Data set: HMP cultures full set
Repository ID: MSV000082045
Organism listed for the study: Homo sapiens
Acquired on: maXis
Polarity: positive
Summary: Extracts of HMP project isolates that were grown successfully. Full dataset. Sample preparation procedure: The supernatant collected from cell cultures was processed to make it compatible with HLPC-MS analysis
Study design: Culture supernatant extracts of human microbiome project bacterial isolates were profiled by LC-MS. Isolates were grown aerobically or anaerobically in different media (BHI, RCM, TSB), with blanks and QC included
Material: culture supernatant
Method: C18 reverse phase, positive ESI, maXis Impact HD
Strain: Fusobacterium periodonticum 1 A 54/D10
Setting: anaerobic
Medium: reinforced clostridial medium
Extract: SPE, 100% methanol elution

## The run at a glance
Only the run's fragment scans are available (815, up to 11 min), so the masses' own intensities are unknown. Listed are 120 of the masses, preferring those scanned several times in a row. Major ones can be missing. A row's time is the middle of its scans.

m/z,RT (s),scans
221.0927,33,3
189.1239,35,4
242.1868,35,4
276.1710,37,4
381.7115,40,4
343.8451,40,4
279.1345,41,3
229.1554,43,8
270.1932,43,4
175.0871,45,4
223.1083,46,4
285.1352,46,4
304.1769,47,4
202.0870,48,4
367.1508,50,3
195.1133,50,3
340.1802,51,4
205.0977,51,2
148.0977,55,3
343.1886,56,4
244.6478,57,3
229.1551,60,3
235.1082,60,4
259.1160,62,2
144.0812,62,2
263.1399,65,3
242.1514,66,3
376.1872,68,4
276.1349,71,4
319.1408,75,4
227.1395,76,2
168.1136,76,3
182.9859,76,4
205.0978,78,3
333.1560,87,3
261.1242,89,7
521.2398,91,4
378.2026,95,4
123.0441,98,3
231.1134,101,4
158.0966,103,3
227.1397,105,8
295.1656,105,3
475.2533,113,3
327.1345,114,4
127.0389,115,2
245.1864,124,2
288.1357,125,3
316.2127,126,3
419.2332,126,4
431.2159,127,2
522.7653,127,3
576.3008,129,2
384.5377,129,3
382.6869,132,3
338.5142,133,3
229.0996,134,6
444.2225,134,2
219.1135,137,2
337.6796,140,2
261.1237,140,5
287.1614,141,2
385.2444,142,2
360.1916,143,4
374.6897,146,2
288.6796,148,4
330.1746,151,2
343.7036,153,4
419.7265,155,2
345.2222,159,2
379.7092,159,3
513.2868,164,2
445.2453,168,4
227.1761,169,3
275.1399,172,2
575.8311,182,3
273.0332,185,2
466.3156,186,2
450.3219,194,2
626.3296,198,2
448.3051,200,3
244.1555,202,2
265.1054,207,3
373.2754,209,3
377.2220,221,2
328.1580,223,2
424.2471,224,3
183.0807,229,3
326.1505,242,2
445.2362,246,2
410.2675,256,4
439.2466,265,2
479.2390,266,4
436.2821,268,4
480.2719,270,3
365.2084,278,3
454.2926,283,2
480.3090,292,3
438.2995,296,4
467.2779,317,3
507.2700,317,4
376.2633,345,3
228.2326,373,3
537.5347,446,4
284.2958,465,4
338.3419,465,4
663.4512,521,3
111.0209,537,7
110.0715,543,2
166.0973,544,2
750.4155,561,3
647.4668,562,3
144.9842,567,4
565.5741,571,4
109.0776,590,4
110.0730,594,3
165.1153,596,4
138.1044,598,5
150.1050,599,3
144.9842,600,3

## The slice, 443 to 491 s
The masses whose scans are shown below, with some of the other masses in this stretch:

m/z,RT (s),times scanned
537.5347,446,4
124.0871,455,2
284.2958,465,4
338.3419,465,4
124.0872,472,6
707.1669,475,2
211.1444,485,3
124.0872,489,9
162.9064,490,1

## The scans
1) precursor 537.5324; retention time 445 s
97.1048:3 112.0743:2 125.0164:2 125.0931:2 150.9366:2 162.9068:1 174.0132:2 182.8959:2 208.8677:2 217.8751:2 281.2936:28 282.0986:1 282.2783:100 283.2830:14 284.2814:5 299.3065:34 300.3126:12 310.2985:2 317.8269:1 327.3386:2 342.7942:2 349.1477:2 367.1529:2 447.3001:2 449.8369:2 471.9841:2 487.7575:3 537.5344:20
[M+H]+ of C34H68N2O2; a weak lead is N-[2-(hexadecanoylamino)ethyl]hexadecanamide, CCCCCCCCCCCCCCCC(=O)NCCNC(=O)CCCCCCCCCCCCCCC or something close to it. Likely class: Fatty Acyls.
Assigned peaks: 537.5344 = C34H69N2O2+ precursor; 299.3065 = C18H39N2O+; 282.2783 = C18H36NO+; 281.2936 = C18H37N2+

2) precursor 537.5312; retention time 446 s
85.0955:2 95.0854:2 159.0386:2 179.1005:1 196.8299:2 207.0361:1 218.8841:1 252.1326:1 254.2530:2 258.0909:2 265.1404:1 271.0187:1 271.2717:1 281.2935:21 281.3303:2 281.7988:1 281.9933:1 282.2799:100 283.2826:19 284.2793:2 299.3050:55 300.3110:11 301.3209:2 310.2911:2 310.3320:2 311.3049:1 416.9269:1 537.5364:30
[M+H]+ of C34H68N2O2; a weak lead is N-[2-(hexadecanoylamino)ethyl]hexadecanamide, CCCCCCCCCCCCCCCC(=O)NCCNC(=O)CCCCCCCCCCCCCCC or something close to it. Likely class: Fatty Acyls.
Assigned peaks: 537.5364 = C34H69N2O2+ precursor; 299.3050 = C18H39N2O+; 282.2799 = C18H36NO+; 281.2935 = C18H37N2+

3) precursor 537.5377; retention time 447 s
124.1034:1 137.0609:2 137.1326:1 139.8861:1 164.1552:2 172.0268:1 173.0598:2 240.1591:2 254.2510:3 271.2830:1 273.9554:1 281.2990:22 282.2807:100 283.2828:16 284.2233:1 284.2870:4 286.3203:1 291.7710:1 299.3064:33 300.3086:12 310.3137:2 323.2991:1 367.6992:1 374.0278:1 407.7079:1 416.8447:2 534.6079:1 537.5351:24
[M+H]+ of C34H68N2O2; a weak lead is N-[2-(hexadecanoylamino)ethyl]hexadecanamide, CCCCCCCCCCCCCCCC(=O)NCCNC(=O)CCCCCCCCCCCCCCC or something close to it. Likely class: Fatty Acyls. This scan alone may not settle the call.
Assigned peaks: 537.5351 = C34H69N2O2+ precursor; 299.3064 = C18H39N2O+; 282.2807 = C18H36NO+

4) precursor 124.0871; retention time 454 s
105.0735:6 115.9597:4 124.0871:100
The ion is C6H10N3+. This scan alone may not settle the call.

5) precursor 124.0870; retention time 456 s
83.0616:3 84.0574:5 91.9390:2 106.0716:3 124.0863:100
The ion is C6H10N3+.

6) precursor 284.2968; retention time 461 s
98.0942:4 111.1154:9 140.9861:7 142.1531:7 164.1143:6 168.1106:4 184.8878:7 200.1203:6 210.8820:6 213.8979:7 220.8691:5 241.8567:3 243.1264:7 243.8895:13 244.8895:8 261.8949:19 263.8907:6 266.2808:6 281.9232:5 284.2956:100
Best ion formula, uncertain: C18H38NO+. This scan alone may not settle the call.

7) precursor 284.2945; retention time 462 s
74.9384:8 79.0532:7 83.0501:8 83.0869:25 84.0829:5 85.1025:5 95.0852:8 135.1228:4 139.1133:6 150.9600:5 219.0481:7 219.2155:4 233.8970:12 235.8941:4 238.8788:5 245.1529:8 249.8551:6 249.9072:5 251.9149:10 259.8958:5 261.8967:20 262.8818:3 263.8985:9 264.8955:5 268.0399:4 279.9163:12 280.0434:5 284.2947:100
Best ion formula, uncertain: C18H38NO+.

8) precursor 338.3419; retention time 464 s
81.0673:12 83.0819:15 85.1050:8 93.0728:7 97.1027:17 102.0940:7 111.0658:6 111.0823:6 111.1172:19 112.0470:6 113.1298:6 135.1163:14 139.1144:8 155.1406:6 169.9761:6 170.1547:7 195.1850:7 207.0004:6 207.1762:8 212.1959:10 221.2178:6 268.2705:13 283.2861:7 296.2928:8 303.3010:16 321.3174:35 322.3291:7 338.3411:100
Likely the lipid FA 22:1 amide (C22H43NO, [M+H]+).

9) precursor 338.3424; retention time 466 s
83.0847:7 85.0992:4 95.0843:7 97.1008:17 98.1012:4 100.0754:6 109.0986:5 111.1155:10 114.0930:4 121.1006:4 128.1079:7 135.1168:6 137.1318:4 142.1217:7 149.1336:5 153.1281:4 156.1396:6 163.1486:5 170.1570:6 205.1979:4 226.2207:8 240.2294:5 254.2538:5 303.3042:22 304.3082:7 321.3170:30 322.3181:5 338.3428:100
Ion C22H44NO+, likely [M+H]+ of C22H43NO; structure open. Likely class: Fatty Acyls.
Assigned peaks: 338.3428 = C22H44NO+ precursor; 321.3170 = C22H41O+; 303.3042 = C22H39+; 163.1486 = C12H19+; 153.1281 = C10H17O+; 149.1336 = C11H17+; 142.1217 = C8H16NO+; 137.1318 = C10H17+; 135.1168 = C10H15+; 128.1079 = C7H14NO+; 121.1006 = C9H13+; 100.0754 = C5H10NO+; 97.1008 = C7H13+; 95.0843 = C7H11+; 83.0847 = C6H11+

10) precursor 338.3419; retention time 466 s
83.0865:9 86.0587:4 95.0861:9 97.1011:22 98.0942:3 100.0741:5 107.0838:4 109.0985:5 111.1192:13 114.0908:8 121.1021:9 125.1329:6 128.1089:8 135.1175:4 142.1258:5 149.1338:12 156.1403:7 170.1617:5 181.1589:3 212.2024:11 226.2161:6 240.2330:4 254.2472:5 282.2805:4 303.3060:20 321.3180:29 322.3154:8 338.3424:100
The ion is C22H44NO+. Likely class: Fatty Acyls.
Assigned peaks: 338.3424 = C22H44NO+ precursor; 303.3060 = C22H39+; 282.2805 = C18H36NO+; 254.2472 = C16H32NO+; 240.2330 = C15H30NO+; 226.2161 = C14H28NO+; 212.2024 = C13H26NO+; 181.1589 = C12H21O+; 135.1175 = C10H15+; 125.1329 = C9H17+; 121.1021 = C9H13+; 114.0908 = C6H12NO+; 97.1011 = C7H13+; 95.0861 = C7H11+; 83.0865 = C6H11+

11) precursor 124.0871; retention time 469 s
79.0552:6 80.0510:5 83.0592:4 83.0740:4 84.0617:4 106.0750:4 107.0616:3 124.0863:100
The ion is C6H10N3+.

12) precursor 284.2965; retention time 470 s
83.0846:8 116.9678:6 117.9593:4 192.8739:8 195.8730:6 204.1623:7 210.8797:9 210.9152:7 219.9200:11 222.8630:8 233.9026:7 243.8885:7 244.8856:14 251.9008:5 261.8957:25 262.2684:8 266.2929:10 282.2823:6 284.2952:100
The ion is C18H38NO+. This scan alone may not settle the call.

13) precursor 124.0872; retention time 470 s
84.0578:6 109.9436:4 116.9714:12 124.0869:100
The ion is C6H10N3+. This scan alone may not settle the call.

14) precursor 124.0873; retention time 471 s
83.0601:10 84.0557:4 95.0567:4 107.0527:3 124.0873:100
The ion is C6H10N3+.
Assigned peaks: 124.0873 = C6H10N3+ precursor; 84.0557 = C3H6N3+; 83.0601 = C4H7N2+

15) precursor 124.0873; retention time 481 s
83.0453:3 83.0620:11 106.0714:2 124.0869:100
Best ion formula, uncertain: C6H10N3+. This scan alone may not settle the call.

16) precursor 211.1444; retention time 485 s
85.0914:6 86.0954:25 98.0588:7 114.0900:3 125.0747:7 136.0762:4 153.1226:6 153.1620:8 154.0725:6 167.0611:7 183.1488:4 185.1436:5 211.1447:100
Ion C11H19N2O2+, likely [M+H]+ of C11H18N2O2; structure open. Likely class: Carboxylic acids and derivatives.
Assigned peaks: 211.1447 = C11H19N2O2+ precursor; 183.1488 = C10H19N2O+; 154.0725 = C7H10N2O2+•; 136.0762 = C8H10NO+; 98.0588 = C5H8NO+; 86.0954 = C5H12N+
Ranked candidates for C11H18N2O2 [M+H]+: Cyclo(proline-leucine), CC(C)CC1NC(=O)C2CCCN2C1=O 0.22; CCCCC1NC(=O)C2CCCN2C1=O 0.04; other 0.74

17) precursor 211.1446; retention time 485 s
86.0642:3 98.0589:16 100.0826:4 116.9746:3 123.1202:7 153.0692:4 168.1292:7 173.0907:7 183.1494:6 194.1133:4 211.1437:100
[M+H]+ of C11H18N2O2; a weak lead is Cyclo(proline-leucine), CC(C)CC1NC(=O)C2CCCN2C1=O or something close to it.

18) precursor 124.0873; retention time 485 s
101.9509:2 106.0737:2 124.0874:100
Best ion formula, uncertain: C6H10N3+. This scan alone may not settle the call.

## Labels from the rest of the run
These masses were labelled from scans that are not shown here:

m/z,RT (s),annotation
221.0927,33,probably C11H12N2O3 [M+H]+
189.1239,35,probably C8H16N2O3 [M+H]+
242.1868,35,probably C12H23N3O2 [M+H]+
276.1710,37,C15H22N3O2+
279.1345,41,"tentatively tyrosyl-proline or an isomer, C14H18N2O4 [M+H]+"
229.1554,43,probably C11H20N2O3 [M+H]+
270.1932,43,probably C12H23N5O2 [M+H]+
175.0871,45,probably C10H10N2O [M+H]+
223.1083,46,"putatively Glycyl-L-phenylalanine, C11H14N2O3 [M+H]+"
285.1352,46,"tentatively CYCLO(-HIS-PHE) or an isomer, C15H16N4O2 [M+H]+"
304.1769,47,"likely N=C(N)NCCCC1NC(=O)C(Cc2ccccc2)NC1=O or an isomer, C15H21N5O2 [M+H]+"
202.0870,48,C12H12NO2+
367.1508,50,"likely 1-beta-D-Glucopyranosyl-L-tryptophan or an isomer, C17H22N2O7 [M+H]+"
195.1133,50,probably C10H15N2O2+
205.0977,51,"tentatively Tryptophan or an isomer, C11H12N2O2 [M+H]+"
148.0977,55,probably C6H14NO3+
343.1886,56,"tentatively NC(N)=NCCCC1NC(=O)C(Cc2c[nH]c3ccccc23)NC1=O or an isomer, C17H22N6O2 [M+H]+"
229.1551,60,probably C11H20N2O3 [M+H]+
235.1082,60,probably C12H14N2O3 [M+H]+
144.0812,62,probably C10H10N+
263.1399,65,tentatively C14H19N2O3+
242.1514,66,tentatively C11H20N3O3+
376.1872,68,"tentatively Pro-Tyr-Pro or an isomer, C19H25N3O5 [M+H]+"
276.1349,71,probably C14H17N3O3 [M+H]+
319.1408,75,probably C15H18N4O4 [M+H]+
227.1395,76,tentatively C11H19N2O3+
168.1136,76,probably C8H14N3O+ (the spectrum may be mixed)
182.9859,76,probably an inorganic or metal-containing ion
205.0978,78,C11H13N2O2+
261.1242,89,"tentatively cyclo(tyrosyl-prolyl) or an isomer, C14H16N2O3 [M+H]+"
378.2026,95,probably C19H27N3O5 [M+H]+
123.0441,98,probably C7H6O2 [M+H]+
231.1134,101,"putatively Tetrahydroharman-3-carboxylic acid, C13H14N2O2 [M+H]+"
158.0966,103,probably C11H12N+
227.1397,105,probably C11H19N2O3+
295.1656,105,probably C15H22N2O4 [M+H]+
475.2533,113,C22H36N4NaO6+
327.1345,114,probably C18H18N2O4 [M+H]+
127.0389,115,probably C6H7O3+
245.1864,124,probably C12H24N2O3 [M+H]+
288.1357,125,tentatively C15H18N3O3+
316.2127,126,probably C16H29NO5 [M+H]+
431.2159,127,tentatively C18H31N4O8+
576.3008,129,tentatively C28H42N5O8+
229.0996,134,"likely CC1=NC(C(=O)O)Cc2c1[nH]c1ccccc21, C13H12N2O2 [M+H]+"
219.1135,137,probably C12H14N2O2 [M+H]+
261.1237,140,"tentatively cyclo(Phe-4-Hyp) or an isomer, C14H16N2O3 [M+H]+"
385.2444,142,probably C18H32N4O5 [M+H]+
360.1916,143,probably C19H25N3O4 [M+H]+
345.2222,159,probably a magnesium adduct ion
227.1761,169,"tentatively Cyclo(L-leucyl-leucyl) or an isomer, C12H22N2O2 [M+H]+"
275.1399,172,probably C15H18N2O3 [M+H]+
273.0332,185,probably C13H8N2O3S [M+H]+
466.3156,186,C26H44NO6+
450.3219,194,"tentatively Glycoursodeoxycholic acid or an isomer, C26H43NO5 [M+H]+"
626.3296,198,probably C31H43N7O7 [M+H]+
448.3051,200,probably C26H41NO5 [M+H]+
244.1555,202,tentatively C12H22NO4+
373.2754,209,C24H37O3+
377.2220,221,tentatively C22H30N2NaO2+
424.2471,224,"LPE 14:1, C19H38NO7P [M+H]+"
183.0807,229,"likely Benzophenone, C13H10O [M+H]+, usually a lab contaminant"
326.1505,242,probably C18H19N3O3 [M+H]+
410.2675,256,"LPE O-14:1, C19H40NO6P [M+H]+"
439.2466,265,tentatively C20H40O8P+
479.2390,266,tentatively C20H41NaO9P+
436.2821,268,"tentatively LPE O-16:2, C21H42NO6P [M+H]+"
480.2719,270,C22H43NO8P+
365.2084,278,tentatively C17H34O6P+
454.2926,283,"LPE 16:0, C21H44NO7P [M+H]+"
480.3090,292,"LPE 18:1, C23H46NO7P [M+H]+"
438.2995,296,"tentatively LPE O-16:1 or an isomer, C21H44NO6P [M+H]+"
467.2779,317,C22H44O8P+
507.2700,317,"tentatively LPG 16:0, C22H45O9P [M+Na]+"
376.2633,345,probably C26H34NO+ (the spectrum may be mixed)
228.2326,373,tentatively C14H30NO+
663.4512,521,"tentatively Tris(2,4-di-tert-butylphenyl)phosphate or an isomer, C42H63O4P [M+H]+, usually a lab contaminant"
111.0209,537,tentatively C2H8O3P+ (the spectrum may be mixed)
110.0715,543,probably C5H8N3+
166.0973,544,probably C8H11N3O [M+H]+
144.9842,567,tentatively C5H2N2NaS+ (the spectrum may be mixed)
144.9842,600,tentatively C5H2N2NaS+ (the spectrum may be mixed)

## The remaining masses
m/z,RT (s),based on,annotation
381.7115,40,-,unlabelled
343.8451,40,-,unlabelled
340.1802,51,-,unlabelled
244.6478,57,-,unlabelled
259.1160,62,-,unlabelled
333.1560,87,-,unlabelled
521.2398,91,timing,probably [2M+H]+ of the molecule that gives 261.1242 (tentatively cyclo(tyrosyl-prolyl) or an isomer)
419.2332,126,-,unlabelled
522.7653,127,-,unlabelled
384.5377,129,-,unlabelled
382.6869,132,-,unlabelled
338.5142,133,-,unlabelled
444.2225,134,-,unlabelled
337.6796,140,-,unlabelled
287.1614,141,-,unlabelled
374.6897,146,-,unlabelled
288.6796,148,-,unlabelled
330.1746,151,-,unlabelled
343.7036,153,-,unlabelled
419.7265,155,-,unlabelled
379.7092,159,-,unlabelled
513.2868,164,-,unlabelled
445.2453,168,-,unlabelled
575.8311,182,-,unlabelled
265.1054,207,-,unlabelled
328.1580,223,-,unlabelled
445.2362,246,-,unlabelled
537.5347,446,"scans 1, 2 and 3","tentatively N-[2-(hexadecanoylamino)ethyl]hexadecanamide or an isomer, C34H68N2O2 [M+H]+, usually a lab contaminant"
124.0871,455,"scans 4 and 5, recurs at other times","probably C6H10N3+ (perhaps background, or a peak's tail)"
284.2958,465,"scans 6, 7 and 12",tentatively C18H38NO+
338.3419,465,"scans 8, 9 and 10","likely FA 22:1 amide, C22H43NO [M+H]+, usually a lab contaminant"
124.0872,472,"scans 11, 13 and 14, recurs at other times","probably C6H10N3+ (perhaps background, or a peak's tail)"
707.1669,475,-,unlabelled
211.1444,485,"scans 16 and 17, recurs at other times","tentatively Cyclo(proline-leucine) or an isomer, C11H18N2O2 [M+H]+ (perhaps background, or a peak's tail)"
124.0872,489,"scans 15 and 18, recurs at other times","tentatively C6H10N3+ (perhaps background, or a peak's tail)"
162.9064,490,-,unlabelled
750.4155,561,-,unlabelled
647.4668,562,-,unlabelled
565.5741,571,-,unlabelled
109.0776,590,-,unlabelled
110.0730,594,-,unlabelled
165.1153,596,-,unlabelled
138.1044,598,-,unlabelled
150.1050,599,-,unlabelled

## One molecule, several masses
- At 89 s, 2 masses probably come from one molecule, tentatively cyclo(tyrosyl-prolyl) or an isomer (C14H16N2O3): 261.1242 [M+H]+ and 521.2398 [2M+H]+.